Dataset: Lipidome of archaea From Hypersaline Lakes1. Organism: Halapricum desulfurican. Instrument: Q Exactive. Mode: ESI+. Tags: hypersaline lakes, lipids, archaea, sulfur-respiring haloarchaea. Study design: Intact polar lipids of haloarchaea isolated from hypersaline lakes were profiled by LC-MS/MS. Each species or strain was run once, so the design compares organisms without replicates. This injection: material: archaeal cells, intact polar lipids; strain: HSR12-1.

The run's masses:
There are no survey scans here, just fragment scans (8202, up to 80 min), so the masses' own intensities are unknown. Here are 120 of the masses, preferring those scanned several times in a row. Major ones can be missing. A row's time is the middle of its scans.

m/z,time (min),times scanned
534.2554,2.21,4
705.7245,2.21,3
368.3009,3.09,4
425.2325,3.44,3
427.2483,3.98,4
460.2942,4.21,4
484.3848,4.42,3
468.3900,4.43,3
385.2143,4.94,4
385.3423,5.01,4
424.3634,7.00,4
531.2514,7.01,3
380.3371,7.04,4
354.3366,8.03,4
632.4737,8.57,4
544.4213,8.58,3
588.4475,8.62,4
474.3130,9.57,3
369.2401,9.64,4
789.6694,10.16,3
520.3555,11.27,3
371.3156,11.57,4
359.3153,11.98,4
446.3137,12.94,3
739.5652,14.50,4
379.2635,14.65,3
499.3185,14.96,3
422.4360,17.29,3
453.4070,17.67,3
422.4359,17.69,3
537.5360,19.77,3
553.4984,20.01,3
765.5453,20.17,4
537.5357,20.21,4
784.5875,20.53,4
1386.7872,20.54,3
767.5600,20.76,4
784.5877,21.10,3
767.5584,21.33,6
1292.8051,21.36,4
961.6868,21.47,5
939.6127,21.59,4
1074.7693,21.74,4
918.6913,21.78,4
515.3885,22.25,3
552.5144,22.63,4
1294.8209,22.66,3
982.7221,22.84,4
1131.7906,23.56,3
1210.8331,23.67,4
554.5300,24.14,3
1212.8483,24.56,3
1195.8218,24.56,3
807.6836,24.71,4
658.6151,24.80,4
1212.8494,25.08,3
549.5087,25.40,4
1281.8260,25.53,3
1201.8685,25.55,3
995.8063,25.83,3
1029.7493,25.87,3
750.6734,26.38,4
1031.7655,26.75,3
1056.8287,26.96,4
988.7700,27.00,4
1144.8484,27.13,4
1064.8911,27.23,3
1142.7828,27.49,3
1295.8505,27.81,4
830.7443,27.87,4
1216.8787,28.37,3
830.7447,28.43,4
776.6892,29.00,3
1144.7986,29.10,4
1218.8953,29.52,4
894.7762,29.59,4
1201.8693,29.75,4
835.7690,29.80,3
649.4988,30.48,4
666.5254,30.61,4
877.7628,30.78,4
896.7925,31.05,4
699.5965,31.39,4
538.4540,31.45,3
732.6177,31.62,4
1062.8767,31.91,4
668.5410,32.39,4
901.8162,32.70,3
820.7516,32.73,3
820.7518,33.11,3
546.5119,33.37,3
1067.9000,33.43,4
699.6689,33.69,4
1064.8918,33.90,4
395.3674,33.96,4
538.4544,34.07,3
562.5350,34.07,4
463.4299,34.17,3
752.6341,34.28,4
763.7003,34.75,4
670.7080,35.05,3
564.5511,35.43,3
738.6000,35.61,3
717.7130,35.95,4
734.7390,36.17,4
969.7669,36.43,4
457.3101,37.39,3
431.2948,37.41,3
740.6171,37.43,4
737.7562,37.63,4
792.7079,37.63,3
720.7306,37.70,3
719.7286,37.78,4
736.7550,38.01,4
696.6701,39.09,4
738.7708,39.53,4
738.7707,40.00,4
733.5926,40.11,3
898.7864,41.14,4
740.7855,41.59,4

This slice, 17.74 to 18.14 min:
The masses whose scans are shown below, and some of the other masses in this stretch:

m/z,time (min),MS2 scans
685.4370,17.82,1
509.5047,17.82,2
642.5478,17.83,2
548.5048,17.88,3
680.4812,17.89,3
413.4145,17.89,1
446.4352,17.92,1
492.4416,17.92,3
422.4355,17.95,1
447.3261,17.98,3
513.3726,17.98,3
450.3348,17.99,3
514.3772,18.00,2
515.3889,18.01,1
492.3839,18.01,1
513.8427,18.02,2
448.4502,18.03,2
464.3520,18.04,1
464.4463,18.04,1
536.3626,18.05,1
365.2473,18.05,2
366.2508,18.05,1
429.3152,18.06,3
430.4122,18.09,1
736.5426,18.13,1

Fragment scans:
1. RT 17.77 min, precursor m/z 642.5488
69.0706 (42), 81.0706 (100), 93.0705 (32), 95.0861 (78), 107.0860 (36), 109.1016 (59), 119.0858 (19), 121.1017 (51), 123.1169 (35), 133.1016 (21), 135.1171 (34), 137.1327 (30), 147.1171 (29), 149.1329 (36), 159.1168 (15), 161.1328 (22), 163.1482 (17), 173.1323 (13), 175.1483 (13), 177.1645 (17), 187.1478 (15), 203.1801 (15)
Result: C41H72NO4+; most likely C41H68O4 as [M+NH4]+. No structure assigned. Class: Prenol lipids.
Assigned peaks:
- 69.0706 = C5H9+
- 81.0706 = C6H9+
- 93.0705 = C7H9+
- 95.0861 = C7H11+
- 107.0860 = C8H11+
- 109.1016 = C8H13+
- 119.0858 = C9H11+
- 121.1017 = C9H13+
- 123.1169 = C9H15+
- 133.1016 = C10H13+
- 135.1171 = C10H15+
- 137.1327 = C10H17+
- 147.1171 = C11H15+
- 149.1329 = C11H17+
- 159.1168 = C12H15+
- 161.1328 = C12H17+
- 163.1482 = C12H19+
- 175.1483 = C13H19+
- 177.1645 = C13H21+
- 203.1801 = C15H23+

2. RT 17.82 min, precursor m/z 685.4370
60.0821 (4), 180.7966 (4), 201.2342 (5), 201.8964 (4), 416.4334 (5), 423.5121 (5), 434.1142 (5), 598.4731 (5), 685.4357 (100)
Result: Ion formula probably C42H63NaO4P+. Another ion of the same compound would help confirm this.

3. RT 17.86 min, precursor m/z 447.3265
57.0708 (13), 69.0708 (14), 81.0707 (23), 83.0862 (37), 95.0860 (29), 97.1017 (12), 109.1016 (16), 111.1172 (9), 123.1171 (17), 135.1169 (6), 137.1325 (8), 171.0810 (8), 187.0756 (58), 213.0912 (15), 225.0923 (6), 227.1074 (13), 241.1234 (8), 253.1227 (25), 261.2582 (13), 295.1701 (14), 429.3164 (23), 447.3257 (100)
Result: C31H43O2+; most likely C31H42O2 as [M+H]+. No structure assigned. Class: Prenol lipids.
Assigned peaks:
- 57.0708 = C4H9+
- 69.0708 = C5H9+
- 81.0707 = C6H9+
- 83.0862 = C6H11+
- 95.0860 = C7H11+
- 97.1017 = C7H13+
- 109.1016 = C8H13+
- 111.1172 = C8H15+
- 123.1171 = C9H15+
- 135.1169 = C10H15+
- 137.1325 = C10H17+
- 171.0810 = C12H11O+
- 187.0756 = C12H11O2+
- 213.0912 = C14H13O2+
- 225.0923 = C15H13O2+
- 227.1074 = C15H15O2+
- 241.1234 = C16H17O2+
- 253.1227 = C17H17O2+
- 261.2582 = C19H33+
- 295.1701 = C20H23O2+
- 429.3164 = C31H41O+ (H2O lost)
- 447.3257 = C31H43O2+ precursor
Structure candidates for C31H42O2 [M+H]+, most likely first:
- CC(=CCCC(C)=CCC1=C(C)C(=O)c2ccccc2C1=O)CCC=C(C)CCCC(C)C (in silico): 12%
- CC(C)=CCCC(C)=CCCC(C)=CCCC1(C)CCc2c(C)c(O)c3ccccc3c2O1: 4%
- none of these: 84%

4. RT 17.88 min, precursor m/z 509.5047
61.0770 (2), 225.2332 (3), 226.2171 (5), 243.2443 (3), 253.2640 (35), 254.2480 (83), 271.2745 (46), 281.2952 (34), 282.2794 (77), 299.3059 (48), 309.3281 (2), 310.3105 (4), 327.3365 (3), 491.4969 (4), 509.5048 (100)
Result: C32H65N2O2+; most likely C32H64N2O2 as [M+H]+. No structure assigned.

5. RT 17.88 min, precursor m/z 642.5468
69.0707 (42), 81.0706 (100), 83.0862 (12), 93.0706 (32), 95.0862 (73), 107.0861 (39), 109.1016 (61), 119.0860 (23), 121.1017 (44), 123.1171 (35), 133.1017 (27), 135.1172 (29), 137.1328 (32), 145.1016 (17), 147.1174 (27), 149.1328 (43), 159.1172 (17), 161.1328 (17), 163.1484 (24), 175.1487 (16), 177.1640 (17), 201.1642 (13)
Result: C41H72NO4+; most likely C41H68O4 as [M+NH4]+. No structure assigned. Class: Prenol lipids.
Assigned peaks:
- 69.0707 = C5H9+
- 81.0706 = C6H9+
- 83.0862 = C6H11+
- 93.0706 = C7H9+
- 95.0862 = C7H11+
- 107.0861 = C8H11+
- 109.1016 = C8H13+
- 119.0860 = C9H11+
- 121.1017 = C9H13+
- 123.1171 = C9H15+
- 133.1017 = C10H13+
- 135.1172 = C10H15+
- 137.1328 = C10H17+
- 145.1016 = C11H13+
- 147.1174 = C11H15+
- 149.1328 = C11H17+
- 159.1172 = C12H15+
- 161.1328 = C12H17+
- 163.1484 = C12H19+
- 175.1487 = C13H19+
- 177.1640 = C13H21+
- 201.1642 = C15H21+

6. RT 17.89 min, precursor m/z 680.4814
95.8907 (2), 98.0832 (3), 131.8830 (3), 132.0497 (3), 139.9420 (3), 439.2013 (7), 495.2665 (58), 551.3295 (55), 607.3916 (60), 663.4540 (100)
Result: Composition C42H67NO4P+; not identified further.

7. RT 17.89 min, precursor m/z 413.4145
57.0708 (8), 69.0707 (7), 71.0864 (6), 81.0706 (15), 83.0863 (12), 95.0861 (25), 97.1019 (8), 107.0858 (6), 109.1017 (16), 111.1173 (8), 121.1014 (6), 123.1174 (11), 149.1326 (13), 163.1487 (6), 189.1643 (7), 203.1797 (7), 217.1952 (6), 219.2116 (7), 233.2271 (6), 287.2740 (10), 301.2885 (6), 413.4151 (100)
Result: Ion formula probably C30H53+.
Assigned peaks:
- 57.0708 = C4H9+
- 69.0707 = C5H9+
- 71.0864 = C5H11+
- 81.0706 = C6H9+
- 83.0863 = C6H11+
- 95.0861 = C7H11+
- 97.1019 = C7H13+
- 107.0858 = C8H11+
- 109.1017 = C8H13+
- 111.1173 = C8H15+
- 121.1014 = C9H13+
- 123.1174 = C9H15+
- 149.1326 = C11H17+
- 163.1487 = C12H19+
- 189.1643 = C14H21+
- 203.1797 = C15H23+
- 217.1952 = C16H25+
- 219.2116 = C16H27+
- 233.2271 = C17H29+
- 287.2740 = C21H35+
- 413.4151 = C30H53+ precursor

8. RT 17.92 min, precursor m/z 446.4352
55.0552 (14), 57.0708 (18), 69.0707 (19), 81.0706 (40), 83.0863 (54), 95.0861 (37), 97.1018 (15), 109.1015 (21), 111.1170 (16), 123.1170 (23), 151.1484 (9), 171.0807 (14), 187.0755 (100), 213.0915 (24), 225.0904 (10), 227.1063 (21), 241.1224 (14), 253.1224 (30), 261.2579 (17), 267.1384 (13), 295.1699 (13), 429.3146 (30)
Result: Small ions: 171.0807 C12H11O+, 151.1484 C11H19+, 123.1170 C9H15+, 111.1170 C8H15+, 109.1015 C8H13+, 97.1018 C7H13+, 95.0861 C7H11+, 83.0863 C6H11+, 81.0706 C6H9+. Formula: undetermined. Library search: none.

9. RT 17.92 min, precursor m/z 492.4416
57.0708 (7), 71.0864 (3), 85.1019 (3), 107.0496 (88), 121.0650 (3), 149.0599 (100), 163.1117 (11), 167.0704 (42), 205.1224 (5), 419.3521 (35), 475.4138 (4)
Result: Tentatively octadecyl 3-(3-tert-butyl-4-hydroxyphenyl)propanoate, CCCCCCCCCCCCCCCCCCOC(=O)CCc1ccc(O)c(C(C)(C)C)c1 or a related isomer (C31H54O3, [M+NH4]+).
Assigned peaks:
- 57.0708 = C4H9+
- 107.0496 = C7H7O+
- 149.0599 = C9H9O2+
- 163.1117 = C11H15O+
- 167.0704 = C9H11O3+
- 205.1224 = C13H17O2+
Structure candidates for C31H54O3 [M+NH4]+, most likely first:
- octadecyl 3-(3-tert-butyl-4-hydroxyphenyl)propanoate, CCCCCCCCCCCCCCCCCCOC(=O)CCc1ccc(O)c(C(C)(C)C)c1: 41%
- tetradecyl 3-(3,5-ditert-butyl-4-hydroxyphenyl)propanoate, CCCCCCCCCCCCCCOC(=O)CCc1cc(C(C)(C)C)c(O)c(C(C)(C)C)c1: 4%
- none of these: 55%

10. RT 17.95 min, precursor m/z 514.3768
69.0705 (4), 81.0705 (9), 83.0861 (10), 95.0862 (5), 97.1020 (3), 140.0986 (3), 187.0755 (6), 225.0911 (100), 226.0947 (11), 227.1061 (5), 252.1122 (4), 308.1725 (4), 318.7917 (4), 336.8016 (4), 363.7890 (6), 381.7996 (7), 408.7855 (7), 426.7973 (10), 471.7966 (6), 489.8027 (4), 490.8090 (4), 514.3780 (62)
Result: C36H49O2+; most likely C36H48O2 as [M+H]+. No structure assigned. The selected precursor is its M+1 isotope peak.

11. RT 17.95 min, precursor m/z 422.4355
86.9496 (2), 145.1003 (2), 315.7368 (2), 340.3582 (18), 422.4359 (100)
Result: Ion formula probably C28H56NO+. Class: Fatty Acyls.
Assigned peaks:
- 340.3582 = C22H46NO+ (C6H10 lost)
- 422.4359 = C28H56NO+ precursor
Structure candidates for C28H55NO [M+H]+, most likely first:
- N-cyclohexyldocosanamide, CCCCCCCCCCCCCCCCCCCCCC(=O)NC1CCCCC1: 35%
- none of these: 65%

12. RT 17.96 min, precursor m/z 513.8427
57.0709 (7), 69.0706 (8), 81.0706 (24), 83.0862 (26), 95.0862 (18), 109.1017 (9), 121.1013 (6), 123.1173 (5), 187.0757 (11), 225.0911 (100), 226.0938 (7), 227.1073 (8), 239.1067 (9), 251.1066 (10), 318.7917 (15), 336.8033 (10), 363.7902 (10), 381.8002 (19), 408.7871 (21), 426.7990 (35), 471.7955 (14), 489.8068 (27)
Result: Reads as inorganic or metal-containing ion. This scan alone may not settle the call.

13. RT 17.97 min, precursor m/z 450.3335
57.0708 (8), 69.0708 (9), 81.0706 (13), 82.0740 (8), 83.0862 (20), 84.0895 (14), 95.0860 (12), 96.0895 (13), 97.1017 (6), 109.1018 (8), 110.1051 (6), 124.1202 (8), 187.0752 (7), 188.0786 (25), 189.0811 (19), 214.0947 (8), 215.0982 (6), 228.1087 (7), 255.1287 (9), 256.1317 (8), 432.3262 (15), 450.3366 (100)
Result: Small ions: 109.1018 C8H13+, 97.1017 C7H13+, 95.0860 C7H11+, 83.0862 C6H11+, 81.0706 C6H9+. Formula: undetermined. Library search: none.

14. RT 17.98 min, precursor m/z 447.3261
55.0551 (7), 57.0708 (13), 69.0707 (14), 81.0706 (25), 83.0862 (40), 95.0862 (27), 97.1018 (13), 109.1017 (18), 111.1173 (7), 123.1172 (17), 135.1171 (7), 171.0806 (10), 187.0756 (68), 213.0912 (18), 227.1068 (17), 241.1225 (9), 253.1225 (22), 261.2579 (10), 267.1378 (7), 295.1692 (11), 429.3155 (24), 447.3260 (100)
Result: C31H43O2+; most likely C31H42O2 as [M+H]+. No structure assigned. Class: Prenol lipids.
Assigned peaks:
- 55.0551 = C4H7+
- 57.0708 = C4H9+
- 69.0707 = C5H9+
- 81.0706 = C6H9+
- 83.0862 = C6H11+
- 95.0862 = C7H11+
- 97.1018 = C7H13+
- 109.1017 = C8H13+
- 111.1173 = C8H15+
- 123.1172 = C9H15+
- 135.1171 = C10H15+
- 171.0806 = C12H11O+
- 187.0756 = C12H11O2+
- 213.0912 = C14H13O2+
- 227.1068 = C15H15O2+
- 241.1225 = C16H17O2+
- 447.3260 = C31H43O2+ precursor
Structure candidates for C31H42O2 [M+H]+, most likely first:
- CC(=CCCC(C)=CCC1=C(C)C(=O)c2ccccc2C1=O)CCC=C(C)CCCC(C)C (in silico): 12%
- CC(C)=CCCC(C)=CCCC(C)=CCCC1(C)CCc2c(C)c(O)c3ccccc3c2O1: 4%
- none of these: 84%

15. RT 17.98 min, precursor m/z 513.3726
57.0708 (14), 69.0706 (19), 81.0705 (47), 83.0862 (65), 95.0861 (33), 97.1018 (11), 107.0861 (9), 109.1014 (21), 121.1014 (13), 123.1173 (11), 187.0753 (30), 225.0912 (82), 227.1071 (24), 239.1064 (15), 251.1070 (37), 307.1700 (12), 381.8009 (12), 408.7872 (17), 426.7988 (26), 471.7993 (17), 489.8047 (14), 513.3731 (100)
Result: Tentatively CC(C)=CCCC(C)=CCCC(C)=CCCC(C)=CCCC(C)=CCC1=C(C)C(=O)c2ccccc2C1=O or a related isomer (C36H48O2, [M+H]+). Class: Prenol lipids.
Assigned peaks:
- 57.0708 = C4H9+
- 69.0706 = C5H9+
- 81.0705 = C6H9+
- 83.0862 = C6H11+
- 95.0861 = C7H11+
- 97.1018 = C7H13+
- 107.0861 = C8H11+
- 109.1014 = C8H13+
- 121.1014 = C9H13+
- 123.1173 = C9H15+
- 187.0753 = C12H11O2+
- 225.0912 = C15H13O2+
- 227.1071 = C15H15O2+
- 251.1070 = C17H15O2+
- 307.1700 = C21H23O2+
- 513.3731 = C36H49O2+ precursor
Structure candidates for C36H48O2 [M+H]+, most likely first:
- CC(C)=CCCC(C)=CCCC(C)=CCCC(C)=CCCC(C)=CCC1=C(C)C(=O)c2ccccc2C1=O: 33%
- none of these: 67%

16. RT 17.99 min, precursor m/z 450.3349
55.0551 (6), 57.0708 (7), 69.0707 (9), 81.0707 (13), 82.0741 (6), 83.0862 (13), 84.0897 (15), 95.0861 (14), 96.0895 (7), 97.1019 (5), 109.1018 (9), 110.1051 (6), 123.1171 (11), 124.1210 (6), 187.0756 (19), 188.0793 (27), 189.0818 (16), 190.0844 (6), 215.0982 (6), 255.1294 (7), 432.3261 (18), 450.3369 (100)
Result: Losses from the precursor: H2O to 432.3261. Small ions: 123.1171 C9H15+, 109.1018 C8H13+, 97.1019 C7H13+, 95.0861 C7H11+, 83.0862 C6H11+, 81.0707 C6H9+. Formula: undetermined. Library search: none.

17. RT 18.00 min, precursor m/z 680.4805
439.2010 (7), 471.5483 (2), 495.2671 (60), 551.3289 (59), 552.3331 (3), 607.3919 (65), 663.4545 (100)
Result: Composition C42H67NO4P+; not identified further.

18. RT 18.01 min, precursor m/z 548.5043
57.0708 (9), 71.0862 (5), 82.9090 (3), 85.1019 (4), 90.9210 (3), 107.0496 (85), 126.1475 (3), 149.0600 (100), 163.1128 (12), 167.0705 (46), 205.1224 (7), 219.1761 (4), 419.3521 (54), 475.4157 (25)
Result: [M+NH4]+ of C35H62O3; probably Irganox 1076, CCCCCCCCCCCCCCCCCCOC(=O)CCc1cc(C(C)(C)C)c(O)c(C(C)(C)C)c1 or a near isomer. Class: Fatty Acyls.
Assigned peaks:
- 57.0708 = C4H9+
- 71.0862 = C5H11+
- 107.0496 = C7H7O+
- 149.0600 = C9H9O2+
- 163.1128 = C11H15O+
- 167.0705 = C9H11O3+
- 205.1224 = C13H17O2+
- 475.4157 = C31H55O3+ (C4H11N lost)

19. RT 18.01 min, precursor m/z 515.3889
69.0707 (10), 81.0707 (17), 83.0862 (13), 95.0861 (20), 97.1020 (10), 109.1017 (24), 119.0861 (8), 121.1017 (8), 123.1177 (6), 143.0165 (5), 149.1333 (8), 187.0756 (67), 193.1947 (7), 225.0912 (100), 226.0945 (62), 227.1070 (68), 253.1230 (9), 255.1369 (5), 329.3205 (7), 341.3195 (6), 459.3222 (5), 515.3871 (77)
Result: Small ions: 149.1333 C11H17+, 123.1177 C9H15+, 121.1017 C9H13+, 119.0861 C9H11+, 109.1017 C8H13+, 97.1020 C7H13+, 95.0861 C7H11+, 83.0862 C6H11+, 81.0707 C6H9+, 69.0707 C5H9+. Formula: undetermined. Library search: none.

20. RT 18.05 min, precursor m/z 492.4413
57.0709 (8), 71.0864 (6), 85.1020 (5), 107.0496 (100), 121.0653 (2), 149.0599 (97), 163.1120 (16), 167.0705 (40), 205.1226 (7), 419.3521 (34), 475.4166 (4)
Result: Tentatively octadecyl 3-(3-tert-butyl-4-hydroxyphenyl)propanoate, CCCCCCCCCCCCCCCCCCOC(=O)CCc1ccc(O)c(C(C)(C)C)c1 or a related isomer (C31H54O3, [M+NH4]+). Class: Fatty Acyls.
Assigned peaks:
- 57.0709 = C4H9+
- 71.0864 = C5H11+
- 85.1020 = C6H13+
- 107.0496 = C7H7O+
- 149.0599 = C9H9O2+
- 163.1120 = C11H15O+
- 167.0705 = C9H11O3+
- 205.1226 = C13H17O2+
Structure candidates for C31H54O3 [M+NH4]+, most likely first:
- octadecyl 3-(3-tert-butyl-4-hydroxyphenyl)propanoate, CCCCCCCCCCCCCCCCCCOC(=O)CCc1ccc(O)c(C(C)(C)C)c1: 41%
- tetradecyl 3-(3,5-ditert-butyl-4-hydroxyphenyl)propanoate, CCCCCCCCCCCCCCOC(=O)CCc1cc(C(C)(C)C)c(O)c(C(C)(C)C)c1: 4%
- none of these: 55%

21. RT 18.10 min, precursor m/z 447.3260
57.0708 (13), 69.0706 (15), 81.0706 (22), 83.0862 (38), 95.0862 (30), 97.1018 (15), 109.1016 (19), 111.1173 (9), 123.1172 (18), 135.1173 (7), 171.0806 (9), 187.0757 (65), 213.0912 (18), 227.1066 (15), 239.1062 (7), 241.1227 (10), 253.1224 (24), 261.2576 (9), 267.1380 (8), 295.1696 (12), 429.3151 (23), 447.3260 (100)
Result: C31H43O2+; most likely C31H42O2 as [M+H]+. No structure assigned. Class: Prenol lipids.
Assigned peaks:
- 57.0708 = C4H9+
- 69.0706 = C5H9+
- 81.0706 = C6H9+
- 83.0862 = C6H11+
- 95.0862 = C7H11+
- 97.1018 = C7H13+
- 109.1016 = C8H13+
- 111.1173 = C8H15+
- 123.1172 = C9H15+
- 135.1173 = C10H15+
- 171.0806 = C12H11O+
- 187.0757 = C12H11O2+
- 213.0912 = C14H13O2+
- 241.1227 = C16H17O2+
- 447.3260 = C31H43O2+ precursor
Structure candidates for C31H42O2 [M+H]+, most likely first:
- CC(=CCCC(C)=CCC1=C(C)C(=O)c2ccccc2C1=O)CCC=C(C)CCCC(C)C (in silico): 12%
- CC(C)=CCCC(C)=CCCC(C)=CCCC1(C)CCc2c(C)c(O)c3ccccc3c2O1: 4%
- none of these: 84%

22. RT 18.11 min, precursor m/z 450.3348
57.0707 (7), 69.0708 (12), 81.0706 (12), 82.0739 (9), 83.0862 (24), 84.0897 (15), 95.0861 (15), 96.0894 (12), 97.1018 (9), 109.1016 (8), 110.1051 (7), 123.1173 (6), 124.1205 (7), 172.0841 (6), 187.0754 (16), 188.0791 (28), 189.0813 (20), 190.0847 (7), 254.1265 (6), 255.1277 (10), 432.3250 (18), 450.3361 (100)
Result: Losses from the precursor: H2O to 432.3250. Small ions: 123.1173 C9H15+, 109.1016 C8H13+, 97.1018 C7H13+, 95.0861 C7H11+, 83.0862 C6H11+, 81.0706 C6H9+. Formula: undetermined. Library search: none.

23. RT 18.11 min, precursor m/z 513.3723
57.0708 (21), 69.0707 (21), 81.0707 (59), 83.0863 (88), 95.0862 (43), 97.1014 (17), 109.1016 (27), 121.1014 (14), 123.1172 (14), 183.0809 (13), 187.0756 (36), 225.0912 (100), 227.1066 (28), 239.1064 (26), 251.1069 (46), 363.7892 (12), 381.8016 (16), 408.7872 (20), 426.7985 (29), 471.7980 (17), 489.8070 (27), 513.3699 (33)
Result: Tentatively CC(C)=CCCC(C)=CCCC(C)=CCCC(C)=CCCC(C)=CCC1=C(C)C(=O)c2ccccc2C1=O or a related isomer (C36H48O2, [M+H]+). Class: Prenol lipids.
Assigned peaks:
- 57.0708 = C4H9+
- 69.0707 = C5H9+
- 81.0707 = C6H9+
- 83.0863 = C6H11+
- 95.0862 = C7H11+
- 97.1014 = C7H13+
- 109.1016 = C8H13+
- 121.1014 = C9H13+
- 123.1172 = C9H15+
- 183.0809 = C13H11O+
- 187.0756 = C12H11O2+
- 225.0912 = C15H13O2+
- 251.1069 = C17H15O2+
- 513.3699 = C36H49O2+ precursor
Structure candidates for C36H48O2 [M+H]+, most likely first:
- CC(C)=CCCC(C)=CCCC(C)=CCCC(C)=CCCC(C)=CCC1=C(C)C(=O)c2ccccc2C1=O: 33%
- none of these: 67%

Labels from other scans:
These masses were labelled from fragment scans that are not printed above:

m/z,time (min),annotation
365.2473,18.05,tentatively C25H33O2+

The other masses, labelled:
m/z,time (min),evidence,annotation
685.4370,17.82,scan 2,tentatively C42H63NaO4P+
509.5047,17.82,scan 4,probably C32H64N2O2 [M+H]+
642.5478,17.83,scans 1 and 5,probably C41H68O4 [M+NH4]+
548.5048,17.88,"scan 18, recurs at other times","likely Irganox 1076 or an isomer, C35H62O3 [M+NH4]+, usually a lab contaminant (perhaps background, or a peak's tail)"
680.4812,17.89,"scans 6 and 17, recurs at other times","probably C42H67NO4P+ (perhaps background, or a peak's tail)"
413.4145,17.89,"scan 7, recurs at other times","tentatively C30H53+ (perhaps background, or a peak's tail)"
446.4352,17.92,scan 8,unknown
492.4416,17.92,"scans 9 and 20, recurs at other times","tentatively octadecyl 3-(3-tert-butyl-4-hydroxyphenyl)propanoate or an isomer, C31H54O3 [M+NH4]+, usually a lab contaminant (perhaps background, or a peak's tail)"
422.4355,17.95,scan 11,tentatively C28H56NO+
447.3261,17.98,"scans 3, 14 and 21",probably C31H42O2 [M+H]+
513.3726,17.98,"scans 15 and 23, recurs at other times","tentatively CC(C)=CCCC(C)=CCCC(C)=CCCC(C)=CCCC(C)=CCC1=C(C)C(=O)c2ccccc2C1=O or an isomer, C36H48O2 [M+H]+ (perhaps background, or a peak's tail)"
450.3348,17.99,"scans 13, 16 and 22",unknown
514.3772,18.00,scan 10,perhaps an isotope peak of C36H49O2+
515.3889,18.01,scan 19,unknown
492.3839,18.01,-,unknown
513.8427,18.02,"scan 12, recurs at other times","probably an inorganic or metal-containing ion (perhaps background, or a peak's tail)"
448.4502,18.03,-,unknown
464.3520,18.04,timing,probably [M+NH4]+ of the molecule that gives 447.3261 (C31H42O2)
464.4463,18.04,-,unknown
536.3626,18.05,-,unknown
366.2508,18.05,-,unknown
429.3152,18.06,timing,probably [M+H-H2O]+ of the molecule that gives 447.3261 (C31H42O2)
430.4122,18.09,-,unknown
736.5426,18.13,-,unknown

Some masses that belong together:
- At 17.98 min, 3 masses probably come from one molecule, C31H42O2: 447.3261 [M+H]+, 464.3520 [M+NH4]+ and 429.3152 [M+H-H2O]+.